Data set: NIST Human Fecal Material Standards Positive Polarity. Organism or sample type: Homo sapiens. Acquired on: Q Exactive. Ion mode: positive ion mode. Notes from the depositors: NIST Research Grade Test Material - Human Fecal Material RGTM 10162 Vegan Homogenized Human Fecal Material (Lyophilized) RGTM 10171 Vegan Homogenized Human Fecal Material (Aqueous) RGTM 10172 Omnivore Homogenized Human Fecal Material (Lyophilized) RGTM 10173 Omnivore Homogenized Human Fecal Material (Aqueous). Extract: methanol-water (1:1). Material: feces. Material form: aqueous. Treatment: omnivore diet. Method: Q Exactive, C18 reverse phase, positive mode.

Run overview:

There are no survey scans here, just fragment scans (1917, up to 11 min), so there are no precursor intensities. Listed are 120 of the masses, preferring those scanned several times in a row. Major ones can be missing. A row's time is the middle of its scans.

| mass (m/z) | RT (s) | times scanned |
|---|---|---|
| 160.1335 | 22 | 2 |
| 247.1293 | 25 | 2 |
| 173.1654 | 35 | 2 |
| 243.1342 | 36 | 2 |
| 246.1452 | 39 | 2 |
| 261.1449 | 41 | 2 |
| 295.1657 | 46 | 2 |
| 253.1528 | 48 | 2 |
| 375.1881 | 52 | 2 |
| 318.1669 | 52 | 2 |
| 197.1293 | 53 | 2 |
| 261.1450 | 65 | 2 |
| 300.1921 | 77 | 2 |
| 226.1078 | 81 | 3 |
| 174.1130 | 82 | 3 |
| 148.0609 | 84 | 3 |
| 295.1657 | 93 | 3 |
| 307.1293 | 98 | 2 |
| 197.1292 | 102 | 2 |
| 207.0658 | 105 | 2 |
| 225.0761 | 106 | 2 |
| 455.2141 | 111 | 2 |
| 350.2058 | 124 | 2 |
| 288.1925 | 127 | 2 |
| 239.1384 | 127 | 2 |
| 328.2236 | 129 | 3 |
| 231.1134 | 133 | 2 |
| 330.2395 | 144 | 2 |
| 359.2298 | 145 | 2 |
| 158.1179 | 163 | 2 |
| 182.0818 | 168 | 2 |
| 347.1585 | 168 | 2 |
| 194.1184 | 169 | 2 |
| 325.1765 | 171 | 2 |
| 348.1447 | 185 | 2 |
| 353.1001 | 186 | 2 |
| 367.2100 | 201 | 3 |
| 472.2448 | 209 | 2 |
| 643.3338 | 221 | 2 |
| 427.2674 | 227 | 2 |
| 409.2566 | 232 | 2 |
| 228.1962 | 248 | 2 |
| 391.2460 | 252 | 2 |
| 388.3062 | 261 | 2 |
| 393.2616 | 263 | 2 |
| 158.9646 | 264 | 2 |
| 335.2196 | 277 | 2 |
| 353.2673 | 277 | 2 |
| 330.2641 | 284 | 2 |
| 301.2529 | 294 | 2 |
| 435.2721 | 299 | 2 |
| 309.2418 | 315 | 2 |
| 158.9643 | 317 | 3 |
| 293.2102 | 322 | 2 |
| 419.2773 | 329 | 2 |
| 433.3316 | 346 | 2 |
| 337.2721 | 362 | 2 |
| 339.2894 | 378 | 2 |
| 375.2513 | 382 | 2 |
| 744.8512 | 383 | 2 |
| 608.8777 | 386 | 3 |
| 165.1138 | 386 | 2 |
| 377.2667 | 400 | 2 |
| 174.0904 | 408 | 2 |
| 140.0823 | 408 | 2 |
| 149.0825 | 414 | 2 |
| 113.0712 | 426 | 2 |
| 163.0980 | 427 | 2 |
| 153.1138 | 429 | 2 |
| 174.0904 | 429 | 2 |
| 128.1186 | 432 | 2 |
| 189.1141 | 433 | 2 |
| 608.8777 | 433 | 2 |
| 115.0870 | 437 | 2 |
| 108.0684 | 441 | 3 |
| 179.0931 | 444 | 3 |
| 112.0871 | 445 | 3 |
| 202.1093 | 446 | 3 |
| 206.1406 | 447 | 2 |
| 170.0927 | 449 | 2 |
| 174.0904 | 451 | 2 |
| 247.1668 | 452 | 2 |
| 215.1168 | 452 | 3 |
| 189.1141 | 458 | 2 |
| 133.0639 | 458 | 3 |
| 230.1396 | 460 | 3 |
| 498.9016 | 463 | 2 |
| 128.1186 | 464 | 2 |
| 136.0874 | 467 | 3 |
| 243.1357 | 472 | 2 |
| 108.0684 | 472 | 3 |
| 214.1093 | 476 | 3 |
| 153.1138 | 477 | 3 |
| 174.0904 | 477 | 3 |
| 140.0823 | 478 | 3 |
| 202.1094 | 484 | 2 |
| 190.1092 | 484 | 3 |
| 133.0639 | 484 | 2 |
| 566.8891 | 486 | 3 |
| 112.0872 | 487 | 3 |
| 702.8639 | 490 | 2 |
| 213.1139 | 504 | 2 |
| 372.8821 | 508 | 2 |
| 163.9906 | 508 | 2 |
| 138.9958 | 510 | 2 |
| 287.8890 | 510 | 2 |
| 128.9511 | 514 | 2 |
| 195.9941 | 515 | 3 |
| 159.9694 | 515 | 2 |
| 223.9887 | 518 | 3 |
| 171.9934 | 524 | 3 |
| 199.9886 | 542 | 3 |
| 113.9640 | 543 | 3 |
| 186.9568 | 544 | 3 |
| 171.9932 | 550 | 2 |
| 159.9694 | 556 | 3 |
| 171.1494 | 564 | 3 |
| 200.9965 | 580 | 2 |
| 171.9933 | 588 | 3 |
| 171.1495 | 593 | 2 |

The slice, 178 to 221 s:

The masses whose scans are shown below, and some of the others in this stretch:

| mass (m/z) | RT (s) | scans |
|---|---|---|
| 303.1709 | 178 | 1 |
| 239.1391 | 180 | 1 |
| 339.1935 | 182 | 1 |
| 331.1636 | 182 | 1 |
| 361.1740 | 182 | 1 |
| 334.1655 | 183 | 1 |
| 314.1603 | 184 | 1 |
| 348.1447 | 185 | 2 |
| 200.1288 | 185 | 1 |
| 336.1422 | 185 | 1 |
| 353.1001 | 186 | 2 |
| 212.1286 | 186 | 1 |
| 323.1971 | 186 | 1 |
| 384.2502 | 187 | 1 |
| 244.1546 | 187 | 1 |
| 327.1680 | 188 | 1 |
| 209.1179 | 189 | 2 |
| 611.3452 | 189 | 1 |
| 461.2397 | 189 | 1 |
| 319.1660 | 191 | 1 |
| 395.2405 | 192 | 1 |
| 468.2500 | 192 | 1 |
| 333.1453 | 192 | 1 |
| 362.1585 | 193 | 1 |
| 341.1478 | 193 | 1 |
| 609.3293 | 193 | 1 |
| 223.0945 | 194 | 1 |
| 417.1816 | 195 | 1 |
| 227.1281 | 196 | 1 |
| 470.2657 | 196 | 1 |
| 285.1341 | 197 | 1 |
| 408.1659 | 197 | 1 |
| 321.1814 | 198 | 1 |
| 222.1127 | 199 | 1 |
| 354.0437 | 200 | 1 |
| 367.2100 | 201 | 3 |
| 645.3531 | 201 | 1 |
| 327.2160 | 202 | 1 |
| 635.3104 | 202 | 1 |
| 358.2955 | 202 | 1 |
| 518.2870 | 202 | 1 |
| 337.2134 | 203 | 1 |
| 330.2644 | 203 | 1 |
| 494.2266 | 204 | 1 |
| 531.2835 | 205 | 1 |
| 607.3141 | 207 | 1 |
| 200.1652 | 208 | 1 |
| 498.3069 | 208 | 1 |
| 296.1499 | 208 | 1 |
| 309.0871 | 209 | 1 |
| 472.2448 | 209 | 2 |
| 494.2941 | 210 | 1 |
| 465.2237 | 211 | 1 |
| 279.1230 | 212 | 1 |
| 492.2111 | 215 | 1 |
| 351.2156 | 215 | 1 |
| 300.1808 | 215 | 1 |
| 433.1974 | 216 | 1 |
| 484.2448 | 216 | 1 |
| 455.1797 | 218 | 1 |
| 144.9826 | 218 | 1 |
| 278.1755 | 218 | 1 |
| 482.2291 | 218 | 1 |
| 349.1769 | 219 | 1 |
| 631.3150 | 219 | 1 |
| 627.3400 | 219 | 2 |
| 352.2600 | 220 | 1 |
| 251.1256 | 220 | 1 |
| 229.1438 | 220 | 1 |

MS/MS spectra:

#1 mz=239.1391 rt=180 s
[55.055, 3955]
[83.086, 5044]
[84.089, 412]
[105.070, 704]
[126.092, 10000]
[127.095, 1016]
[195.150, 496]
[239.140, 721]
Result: Composition C12H19N2O3+; not identified further.
Annotated peaks: 239.140 = precursor; 195.150 = C11H19N2O+; 126.092 = C7H12NO+; 105.070 = C8H9+; 83.086 = C6H11+; 55.055 = C4H7+

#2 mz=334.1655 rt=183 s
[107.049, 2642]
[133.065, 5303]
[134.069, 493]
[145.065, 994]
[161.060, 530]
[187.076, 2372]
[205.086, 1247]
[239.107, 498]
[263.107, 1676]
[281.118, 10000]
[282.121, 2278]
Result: Likely formula C18H20O5 ([M+NH4]+, ion C18H24NO5+).
Annotated peaks: 281.118 = C18H17O3+; 263.107 = C18H15O2+; 239.107 = C16H15O2+; 205.086 = C12H13O3+; 187.076 = C12H11O2+; 161.060 = C10H9O2+; 145.065 = C10H9O+; 133.065 = C9H9O+; 107.049 = C7H7O+

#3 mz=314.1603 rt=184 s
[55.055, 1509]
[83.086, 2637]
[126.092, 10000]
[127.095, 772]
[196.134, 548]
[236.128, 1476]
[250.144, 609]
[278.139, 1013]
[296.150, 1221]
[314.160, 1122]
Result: Composition C15H24NO6+; not identified further. Likely class: Carboxylic acids and derivatives.
Annotated peaks: 314.160 = precursor; 296.150 = C15H22NO5+; 278.139 = C15H20NO4+; 250.144 = C14H20NO3+; 236.128 = C13H18NO3+; 196.134 = C11H18NO2+; 126.092 = C7H12NO+; 83.086 = C6H11+; 55.055 = C4H7+

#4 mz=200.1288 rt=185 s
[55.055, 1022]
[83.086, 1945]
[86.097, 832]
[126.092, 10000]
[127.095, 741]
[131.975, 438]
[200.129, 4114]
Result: Likely formula C10H17NO3 ([M+H]+, ion C10H18NO3+).
Annotated peaks: 200.129 = precursor; 126.092 = C7H12NO+; 86.097 = C5H12N+; 83.086 = C6H11+; 55.055 = C4H7+

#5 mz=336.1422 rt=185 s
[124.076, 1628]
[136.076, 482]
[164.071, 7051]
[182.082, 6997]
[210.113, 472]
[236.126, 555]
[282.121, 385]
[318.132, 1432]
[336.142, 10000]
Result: Composition C15H23NNaO6+; not identified further. This ion alone may not settle the call.
Annotated peaks: 336.142 = precursor; 318.132 = C15H21NNaO5+; 236.126 = C11H19NNaO3+; 210.113 = C11H16NO3+; 182.082 = C9H12NO3+; 164.071 = C9H10NO2+; 136.076 = C8H10NO+; 124.076 = C7H10NO+

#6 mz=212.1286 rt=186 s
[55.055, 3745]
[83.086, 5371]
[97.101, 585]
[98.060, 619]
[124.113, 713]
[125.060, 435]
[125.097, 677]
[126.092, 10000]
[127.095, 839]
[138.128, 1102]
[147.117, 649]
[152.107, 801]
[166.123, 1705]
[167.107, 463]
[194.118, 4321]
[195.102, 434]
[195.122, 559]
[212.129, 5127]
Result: Likely formula C11H17NO3 ([M+H]+, ion C11H18NO3+).
Annotated peaks: 212.129 = precursor; 195.102 = C11H15O3+; 194.118 = C11H16NO2+; 167.107 = C10H15O2+; 166.123 = C10H16NO+; 152.107 = C9H14NO+; 138.128 = C9H16N+; 126.092 = C7H12NO+; 125.097 = C8H13O+; 125.060 = C7H9O2+; 124.113 = C8H14N+; 98.060 = C5H8NO+; 97.101 = C7H13+; 83.086 = C6H11+; 55.055 = C4H7+

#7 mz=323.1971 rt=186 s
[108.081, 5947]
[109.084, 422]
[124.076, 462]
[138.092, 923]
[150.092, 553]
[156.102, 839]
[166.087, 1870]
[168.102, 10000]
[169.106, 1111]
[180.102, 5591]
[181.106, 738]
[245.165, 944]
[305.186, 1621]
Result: Best ion formula, uncertain: C17H27N2O4+.
Annotated peaks: 305.186 = C17H25N2O3+; 245.165 = C15H21N2O+; 180.102 = C10H14NO2+; 168.102 = C9H14NO2+; 166.087 = C9H12NO2+; 156.102 = C8H14NO2+; 150.092 = C9H12NO+; 138.092 = C8H12NO+; 124.076 = C7H10NO+; 108.081 = C7H10N+

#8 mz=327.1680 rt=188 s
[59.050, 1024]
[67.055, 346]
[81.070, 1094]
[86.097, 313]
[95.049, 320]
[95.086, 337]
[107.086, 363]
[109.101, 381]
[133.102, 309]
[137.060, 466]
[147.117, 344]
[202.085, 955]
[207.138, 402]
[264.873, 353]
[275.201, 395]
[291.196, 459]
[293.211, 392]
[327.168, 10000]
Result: Composition C17H24N2NaO3+; not identified further. This ion alone may not settle the call.
Annotated peaks: 327.168 = precursor; 207.138 = C13H19O2+; 202.085 = C10H13NNaO2+; 147.117 = C11H15+; 137.060 = C8H9O2+; 133.102 = C10H13+; 109.101 = C8H13+; 107.086 = C8H11+; 95.086 = C7H11+; 95.049 = C6H7O+; 86.097 = C5H12N+; 81.070 = C6H9+; 67.055 = C5H7+; 59.050 = C3H7O+

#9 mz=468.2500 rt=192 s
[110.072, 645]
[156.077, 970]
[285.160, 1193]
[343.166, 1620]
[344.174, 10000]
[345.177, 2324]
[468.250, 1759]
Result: Composition C26H34N3O5+; not identified further. May be an in-source fragment.
Annotated peaks: 468.250 = precursor; 344.174 = C19H24N2O4+•; 343.166 = C19H23N2O4+; 285.160 = C17H21N2O2+; 156.077 = C6H10N3O2+; 110.072 = C5H8N3+

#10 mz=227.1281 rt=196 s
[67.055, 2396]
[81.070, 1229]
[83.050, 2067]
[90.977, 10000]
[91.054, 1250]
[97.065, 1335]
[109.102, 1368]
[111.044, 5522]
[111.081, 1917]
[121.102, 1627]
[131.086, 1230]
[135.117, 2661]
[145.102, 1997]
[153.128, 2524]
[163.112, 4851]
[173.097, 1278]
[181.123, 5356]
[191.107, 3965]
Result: Composition C12H19O4+; not identified further. May be an in-source fragment.
Annotated peaks: 191.107 = C12H15O2+; 181.123 = C11H17O2+; 173.097 = C12H13O+; 163.112 = C11H15O+; 153.128 = C10H17O+; 145.102 = C11H13+; 135.117 = C10H15+; 131.086 = C10H11+; 121.102 = C9H13+; 111.081 = C7H11O+; 111.044 = C6H7O2+; 109.102 = C8H13+; 97.065 = C6H9O+; 91.054 = C7H7+; 83.050 = C5H7O+; 81.070 = C6H9+; 67.055 = C5H7+

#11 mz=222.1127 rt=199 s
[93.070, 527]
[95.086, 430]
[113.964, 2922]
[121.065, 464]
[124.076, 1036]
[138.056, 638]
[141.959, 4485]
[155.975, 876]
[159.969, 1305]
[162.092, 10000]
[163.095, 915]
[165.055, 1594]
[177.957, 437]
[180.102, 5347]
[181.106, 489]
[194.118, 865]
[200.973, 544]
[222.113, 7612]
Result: Composition C12H16NO3+; not identified further.
Annotated peaks: 222.113 = precursor; 194.118 = C11H16NO2+; 180.102 = C10H14NO2+; 165.055 = C9H9O3+; 162.092 = C10H12NO+; 138.056 = C7H8NO2+; 124.076 = C7H10NO+; 121.065 = C8H9O+; 95.086 = C7H11+; 93.070 = C7H9+

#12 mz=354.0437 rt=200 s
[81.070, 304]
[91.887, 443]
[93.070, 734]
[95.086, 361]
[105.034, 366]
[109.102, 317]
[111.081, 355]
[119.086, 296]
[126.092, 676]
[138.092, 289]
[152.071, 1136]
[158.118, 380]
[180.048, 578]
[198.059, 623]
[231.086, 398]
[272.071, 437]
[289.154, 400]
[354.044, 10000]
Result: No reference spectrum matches. No formula scored well. Small ions: 152.071 C8H10NO2+, 138.092 C8H12NO+, 126.092 C7H12NO+, 119.086 C9H11+, 111.081 C7H11O+, 109.102 C8H13+, 95.086 C7H11+, 93.070 C7H9+, 81.070 C6H9+.

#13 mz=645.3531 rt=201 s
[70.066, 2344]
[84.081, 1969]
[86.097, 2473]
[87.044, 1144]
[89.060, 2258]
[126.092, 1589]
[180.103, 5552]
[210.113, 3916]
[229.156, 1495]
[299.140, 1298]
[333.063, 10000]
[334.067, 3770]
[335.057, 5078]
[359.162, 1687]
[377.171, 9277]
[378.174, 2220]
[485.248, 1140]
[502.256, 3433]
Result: Best ion formula, uncertain: C33H49N4O9+. This ion alone may not settle the call.
Annotated peaks: 502.256 = C26H36N3O7+; 377.171 = C19H25N2O6+; 359.162 = C19H23N2O5+; 333.063 = C17H9N4O4+; 299.140 = C17H19N2O3+; 229.156 = C11H21N2O3+; 210.113 = C11H16NO3+; 180.103 = C10H14NO2+; 126.092 = C7H12NO+; 87.044 = C4H7O2+; 86.097 = C5H12N+; 84.081 = C5H10N+; 70.066 = C4H8N+

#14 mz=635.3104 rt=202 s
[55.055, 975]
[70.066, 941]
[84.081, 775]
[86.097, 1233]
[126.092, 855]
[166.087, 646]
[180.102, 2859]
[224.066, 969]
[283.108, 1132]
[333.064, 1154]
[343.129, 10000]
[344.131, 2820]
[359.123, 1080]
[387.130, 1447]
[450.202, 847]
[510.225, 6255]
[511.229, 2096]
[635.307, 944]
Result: Likely formula C34H42N4O8 ([M+H]+, ion C34H43N4O8+). Likely class: Tetrapyrroles and derivatives.
Annotated peaks: 635.307 = precursor; 510.225 = C27H32N3O7+; 450.202 = C25H28N3O5+; 387.130 = C18H19N4O6+; 359.123 = C18H19N2O6+; 343.129 = C18H19N2O5+; 333.064 = C17H9N4O4+; 283.108 = C16H15N2O3+; 180.102 = C10H14NO2+; 166.087 = C9H12NO2+; 126.092 = C7H12NO+; 86.097 = C5H12N+; 84.081 = C5H10N+; 70.066 = C4H8N+; 55.055 = C4H7+

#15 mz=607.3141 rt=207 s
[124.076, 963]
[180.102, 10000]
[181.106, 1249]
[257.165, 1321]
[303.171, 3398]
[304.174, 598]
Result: Composition C33H43N4O7+; not identified further. Likely class: Tetrapyrroles and derivatives.
Annotated peaks: 303.171 = C17H23N2O3+; 257.165 = C16H21N2O+; 180.102 = C10H14NO2+; 124.076 = C7H10NO+

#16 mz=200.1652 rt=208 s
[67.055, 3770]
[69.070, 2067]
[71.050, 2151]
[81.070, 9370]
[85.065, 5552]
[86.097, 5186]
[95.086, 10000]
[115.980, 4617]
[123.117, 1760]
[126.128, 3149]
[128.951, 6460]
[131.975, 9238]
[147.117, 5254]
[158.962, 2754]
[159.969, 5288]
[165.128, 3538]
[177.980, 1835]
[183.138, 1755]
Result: Composition C11H22NO2+; not identified further.
Annotated peaks: 183.138 = C11H19O2+; 165.128 = C11H17O+; 147.117 = C11H15+; 123.117 = C9H15+; 95.086 = C7H11+; 85.065 = C5H9O+; 81.070 = C6H9+; 71.050 = C4H7O+; 69.070 = C5H9+; 67.055 = C5H7+

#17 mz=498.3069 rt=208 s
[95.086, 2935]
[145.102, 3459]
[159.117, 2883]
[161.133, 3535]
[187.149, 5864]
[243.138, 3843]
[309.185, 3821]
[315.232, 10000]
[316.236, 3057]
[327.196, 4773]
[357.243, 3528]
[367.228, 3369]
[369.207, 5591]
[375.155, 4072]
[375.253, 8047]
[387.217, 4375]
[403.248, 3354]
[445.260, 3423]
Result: Composition C26H44NO8+; not identified further.
Annotated peaks: 445.260 = C26H37O6+; 403.248 = C24H35O5+; 387.217 = C23H31O5+; 375.253 = C23H35O4+; 369.207 = C23H29O4+; 367.228 = C24H31O3+; 357.243 = C23H33O3+; 315.232 = C21H31O2+; 243.138 = C16H19O2+; 187.149 = C14H19+; 161.133 = C12H17+; 159.117 = C12H15+; 145.102 = C11H13+; 95.086 = C7H11+

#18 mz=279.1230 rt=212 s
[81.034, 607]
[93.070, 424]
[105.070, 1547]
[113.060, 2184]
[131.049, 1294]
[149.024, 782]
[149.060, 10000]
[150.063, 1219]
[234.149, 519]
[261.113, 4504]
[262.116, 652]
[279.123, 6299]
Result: Composition C15H19O5+; not identified further.
Annotated peaks: 279.123 = precursor; 261.113 = C15H17O4+; 149.060 = C9H9O2+; 149.024 = C8H5O3+; 131.049 = C9H7O+; 113.060 = C6H9O2+; 105.070 = C8H9+; 93.070 = C7H9+; 81.034 = C5H5O+

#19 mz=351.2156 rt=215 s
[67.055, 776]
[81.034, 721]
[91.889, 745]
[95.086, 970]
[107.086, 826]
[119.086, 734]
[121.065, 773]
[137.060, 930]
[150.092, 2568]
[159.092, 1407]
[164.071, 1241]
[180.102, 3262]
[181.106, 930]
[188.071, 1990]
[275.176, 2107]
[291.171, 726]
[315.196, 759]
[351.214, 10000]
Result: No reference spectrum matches. No formula scored well. Losses from the precursor: 2 H2O to 315.196. Small ions: 159.092 C10H11N2+, 150.092 C9H12NO+, 137.060 C8H9O2+, 121.065 C8H9O+, 119.086 C9H11+, 107.086 C8H11+, 95.086 C7H11+, 81.034 C5H5O+, 67.055 C5H7+. Often a marker: 159.092 (tryptophan immonium); isomers are possible.

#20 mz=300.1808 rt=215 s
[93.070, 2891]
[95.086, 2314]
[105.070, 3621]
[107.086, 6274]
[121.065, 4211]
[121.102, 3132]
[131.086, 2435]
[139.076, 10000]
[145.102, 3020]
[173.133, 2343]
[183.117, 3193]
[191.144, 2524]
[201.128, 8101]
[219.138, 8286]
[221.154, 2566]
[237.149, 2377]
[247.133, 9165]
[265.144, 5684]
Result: Composition C15H26NO5+; not identified further.
Annotated peaks: 265.144 = C15H21O4+; 247.133 = C15H19O3+; 237.149 = C14H21O3+; 221.154 = C14H21O2+; 219.138 = C14H19O2+; 201.128 = C14H17O+; 191.144 = C13H19O+; 183.117 = C14H15+; 173.133 = C13H17+; 145.102 = C11H13+; 139.076 = C8H11O2+; 131.086 = C10H11+; 121.102 = C9H13+; 121.065 = C8H9O+; 107.086 = C8H11+; 105.070 = C8H9+; 95.086 = C7H11+; 93.070 = C7H9+

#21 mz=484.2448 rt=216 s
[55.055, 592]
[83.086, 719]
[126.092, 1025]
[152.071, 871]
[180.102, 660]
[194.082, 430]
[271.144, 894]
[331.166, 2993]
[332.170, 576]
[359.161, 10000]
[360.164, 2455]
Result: Composition C26H34N3O6+; not identified further. Likely class: Tetrapyrroles and derivatives.
Annotated peaks: 359.161 = C19H23N2O5+; 331.166 = C18H23N2O4+; 271.144 = C16H19N2O2+; 194.082 = C10H12NO3+; 180.102 = C10H14NO2+; 152.071 = C8H10NO2+; 126.092 = C7H12NO+; 83.086 = C6H11+; 55.055 = C4H7+

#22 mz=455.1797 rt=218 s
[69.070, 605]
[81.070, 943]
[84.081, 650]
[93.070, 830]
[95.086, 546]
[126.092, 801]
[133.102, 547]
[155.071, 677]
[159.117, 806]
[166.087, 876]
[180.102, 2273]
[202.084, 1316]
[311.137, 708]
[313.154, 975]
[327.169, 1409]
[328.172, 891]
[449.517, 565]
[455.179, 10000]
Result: Likely formula C22H28N2O7 ([M+Na]+, ion C22H28N2NaO7+). This scan alone may not settle the call.
Annotated peaks: 455.179 = precursor; 327.169 = C17H24N2NaO3+; 313.154 = C16H22N2NaO3+; 311.137 = C16H20N2NaO3+; 202.084 = C10H13NNaO2+; 180.102 = C10H14NO2+; 166.087 = C9H12NO2+; 159.117 = C12H15+; 155.071 = C8H11O3+; 133.102 = C10H13+; 126.092 = C7H12NO+; 95.086 = C7H11+; 93.070 = C7H9+; 84.081 = C5H10N+; 81.070 = C6H9+; 69.070 = C5H9+

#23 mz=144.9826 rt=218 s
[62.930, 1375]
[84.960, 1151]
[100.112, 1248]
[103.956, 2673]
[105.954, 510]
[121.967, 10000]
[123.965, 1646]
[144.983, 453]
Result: Reads as inorganic or metal-containing ion.

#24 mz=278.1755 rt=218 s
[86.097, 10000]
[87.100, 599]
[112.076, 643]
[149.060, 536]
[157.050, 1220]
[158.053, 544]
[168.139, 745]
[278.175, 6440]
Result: Likely O=C(CCCCc1ccc(O)c(O)c1)N1CCCCC1 (C16H23NO3, [M+H]+). Likely class: Piperidines.
Chance of each structure for C16H23NO3 [M+H]+: O=C(CCCCc1ccc(O)c(O)c1)N1CCCCC1: 0.79; none of these: 0.21
Annotated peaks: 278.175 = precursor; 168.139 = C10H18NO+; 149.060 = C9H9O2+; 112.076 = C6H10NO+; 86.097 = C5H12N+

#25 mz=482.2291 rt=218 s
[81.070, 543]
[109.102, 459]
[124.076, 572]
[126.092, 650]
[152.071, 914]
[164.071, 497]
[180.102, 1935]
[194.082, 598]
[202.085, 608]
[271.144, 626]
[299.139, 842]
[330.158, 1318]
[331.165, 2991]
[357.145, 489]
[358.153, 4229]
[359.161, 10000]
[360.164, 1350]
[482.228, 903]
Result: Likely formula C26H31N3O6 ([M+H]+, ion C26H32N3O6+). Likely class: Tetrapyrroles and derivatives.
Annotated peaks: 482.228 = precursor; 359.161 = C19H23N2O5+; 358.153 = C19H22N2O5+•; 357.145 = C19H21N2O5+; 331.165 = C18H23N2O4+; 330.158 = C18H22N2O4+•; 299.139 = C17H19N2O3+; 271.144 = C16H19N2O2+; 194.082 = C10H12NO3+; 180.102 = C10H14NO2+; 164.071 = C9H10NO2+; 152.071 = C8H10NO2+; 126.092 = C7H12NO+; 124.076 = C7H10NO+; 109.102 = C8H13+; 81.070 = C6H9+

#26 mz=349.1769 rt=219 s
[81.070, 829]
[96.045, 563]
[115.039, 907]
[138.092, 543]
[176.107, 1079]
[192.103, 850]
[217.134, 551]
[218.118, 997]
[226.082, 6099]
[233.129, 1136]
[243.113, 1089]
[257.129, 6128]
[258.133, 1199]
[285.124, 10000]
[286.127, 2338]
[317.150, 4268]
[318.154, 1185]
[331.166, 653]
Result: Likely formula C18H24N2O5 ([M+H]+, ion C18H25N2O5+).
Annotated peaks: 331.166 = C18H23N2O4+; 317.150 = C17H21N2O4+; 285.124 = C16H17N2O3+; 257.129 = C15H17N2O2+; 243.113 = C14H15N2O2+; 233.129 = C13H17N2O2+; 218.118 = C13H16NO2+; 217.134 = C13H17N2O+; 192.103 = C11H14NO2+; 176.107 = C11H14NO+; 138.092 = C8H12NO+; 115.039 = C5H7O3+; 96.045 = C5H6NO+; 81.070 = C6H9+

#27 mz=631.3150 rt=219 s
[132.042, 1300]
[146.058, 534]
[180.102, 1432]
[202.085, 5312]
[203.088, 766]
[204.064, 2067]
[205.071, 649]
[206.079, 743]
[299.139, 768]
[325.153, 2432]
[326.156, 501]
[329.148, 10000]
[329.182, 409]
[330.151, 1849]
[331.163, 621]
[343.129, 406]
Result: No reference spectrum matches. No formula scored well.

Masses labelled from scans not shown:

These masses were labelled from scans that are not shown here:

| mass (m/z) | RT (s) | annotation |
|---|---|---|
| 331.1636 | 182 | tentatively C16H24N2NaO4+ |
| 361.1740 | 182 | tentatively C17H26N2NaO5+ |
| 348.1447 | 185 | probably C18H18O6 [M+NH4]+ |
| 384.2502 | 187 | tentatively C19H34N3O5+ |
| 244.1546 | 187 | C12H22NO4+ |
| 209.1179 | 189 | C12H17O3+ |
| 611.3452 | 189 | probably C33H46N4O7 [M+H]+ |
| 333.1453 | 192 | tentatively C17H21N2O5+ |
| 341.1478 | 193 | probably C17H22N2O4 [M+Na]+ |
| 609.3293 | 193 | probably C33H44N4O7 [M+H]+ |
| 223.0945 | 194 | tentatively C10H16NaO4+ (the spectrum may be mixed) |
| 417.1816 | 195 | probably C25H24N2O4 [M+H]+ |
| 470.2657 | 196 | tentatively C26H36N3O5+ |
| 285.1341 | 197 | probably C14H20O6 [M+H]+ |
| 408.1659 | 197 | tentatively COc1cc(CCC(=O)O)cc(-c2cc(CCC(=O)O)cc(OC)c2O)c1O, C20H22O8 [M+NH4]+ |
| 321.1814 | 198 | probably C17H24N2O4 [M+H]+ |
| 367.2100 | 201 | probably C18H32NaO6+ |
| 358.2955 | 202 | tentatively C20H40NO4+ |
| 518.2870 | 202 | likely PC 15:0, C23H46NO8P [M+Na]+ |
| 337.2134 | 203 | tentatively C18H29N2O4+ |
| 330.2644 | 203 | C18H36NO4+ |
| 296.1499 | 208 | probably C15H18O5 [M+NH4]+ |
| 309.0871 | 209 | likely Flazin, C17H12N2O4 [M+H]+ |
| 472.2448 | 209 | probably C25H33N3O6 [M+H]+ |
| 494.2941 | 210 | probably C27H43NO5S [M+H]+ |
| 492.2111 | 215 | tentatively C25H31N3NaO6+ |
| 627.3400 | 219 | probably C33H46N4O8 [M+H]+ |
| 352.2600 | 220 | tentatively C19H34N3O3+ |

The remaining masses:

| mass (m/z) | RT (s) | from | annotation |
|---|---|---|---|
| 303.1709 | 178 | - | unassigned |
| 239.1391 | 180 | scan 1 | C12H19N2O3+ |
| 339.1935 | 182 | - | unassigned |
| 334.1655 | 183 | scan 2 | probably C18H20O5 [M+NH4]+ |
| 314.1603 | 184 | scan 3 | C15H24NO6+ |
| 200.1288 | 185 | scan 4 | probably C10H17NO3 [M+H]+ |
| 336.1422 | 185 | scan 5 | probably C15H23NNaO6+ |
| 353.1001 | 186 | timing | probably [M+Na]+ of the molecule that gives 348.1447 (C18H18O6) |
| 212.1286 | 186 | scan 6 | probably C11H17NO3 [M+H]+ |
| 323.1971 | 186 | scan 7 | tentatively C17H27N2O4+ |
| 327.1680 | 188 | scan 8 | probably C17H24N2NaO3+ |
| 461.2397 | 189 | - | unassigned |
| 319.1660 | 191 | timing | probably [M+H]+ of the molecule that gives 341.1478 (C17H22N2O4) |
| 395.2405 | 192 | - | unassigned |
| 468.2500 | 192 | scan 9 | probably C26H34N3O5+ |
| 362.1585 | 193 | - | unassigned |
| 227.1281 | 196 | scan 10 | C12H19O4+ |
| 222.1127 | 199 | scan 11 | C12H16NO3+ |
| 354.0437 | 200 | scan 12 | unassigned |
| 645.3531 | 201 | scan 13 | tentatively C33H49N4O9+ |
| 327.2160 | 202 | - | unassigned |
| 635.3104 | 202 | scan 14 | probably C34H42N4O8 [M+H]+ |
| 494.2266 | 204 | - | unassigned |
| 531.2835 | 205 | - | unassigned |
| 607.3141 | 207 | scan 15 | C33H43N4O7+ |
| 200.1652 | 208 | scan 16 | C11H22NO2+ |
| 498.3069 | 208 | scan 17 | C26H44NO8+ |
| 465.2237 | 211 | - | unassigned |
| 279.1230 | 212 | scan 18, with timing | probably [M+H]+ of the molecule that gives 296.1499 (C15H18O5) |
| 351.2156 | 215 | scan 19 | unassigned |
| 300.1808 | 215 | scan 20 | C15H26NO5+ |
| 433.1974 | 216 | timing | probably [M+H]+ of the molecule that gives 455.1797 (C22H28N2O7) |
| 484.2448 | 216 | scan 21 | C26H34N3O6+ |
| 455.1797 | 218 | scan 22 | probably C22H28N2O7 [M+Na]+ |
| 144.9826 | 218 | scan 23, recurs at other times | probably an inorganic or metal-containing ion (perhaps background, or a peak's tail) |
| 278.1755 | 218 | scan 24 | likely O=C(CCCCc1ccc(O)c(O)c1)N1CCCCC1, C16H23NO3 [M+H]+ |
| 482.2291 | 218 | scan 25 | probably C26H31N3O6 [M+H]+ |
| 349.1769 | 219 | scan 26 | probably C18H24N2O5 [M+H]+ |
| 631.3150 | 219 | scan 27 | unassigned |
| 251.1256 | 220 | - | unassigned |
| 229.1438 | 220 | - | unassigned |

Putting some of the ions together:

- At 185 s, 2 masses probably come from one molecule, C18H18O6: 348.1447 [M+NH4]+ and 353.1001 [M+Na]+.
- At 193 s, 2 masses probably come from one molecule, C17H22N2O4: 341.1478 [M+Na]+ and 319.1660 [M+H]+.
- At 208 s, 2 masses probably come from one molecule, C15H18O5: 296.1499 [M+NH4]+ and 279.1230 [M+H]+.
- At 218 s, 2 masses probably come from one molecule, C22H28N2O7: 455.1797 [M+Na]+ and 433.1974 [M+H]+.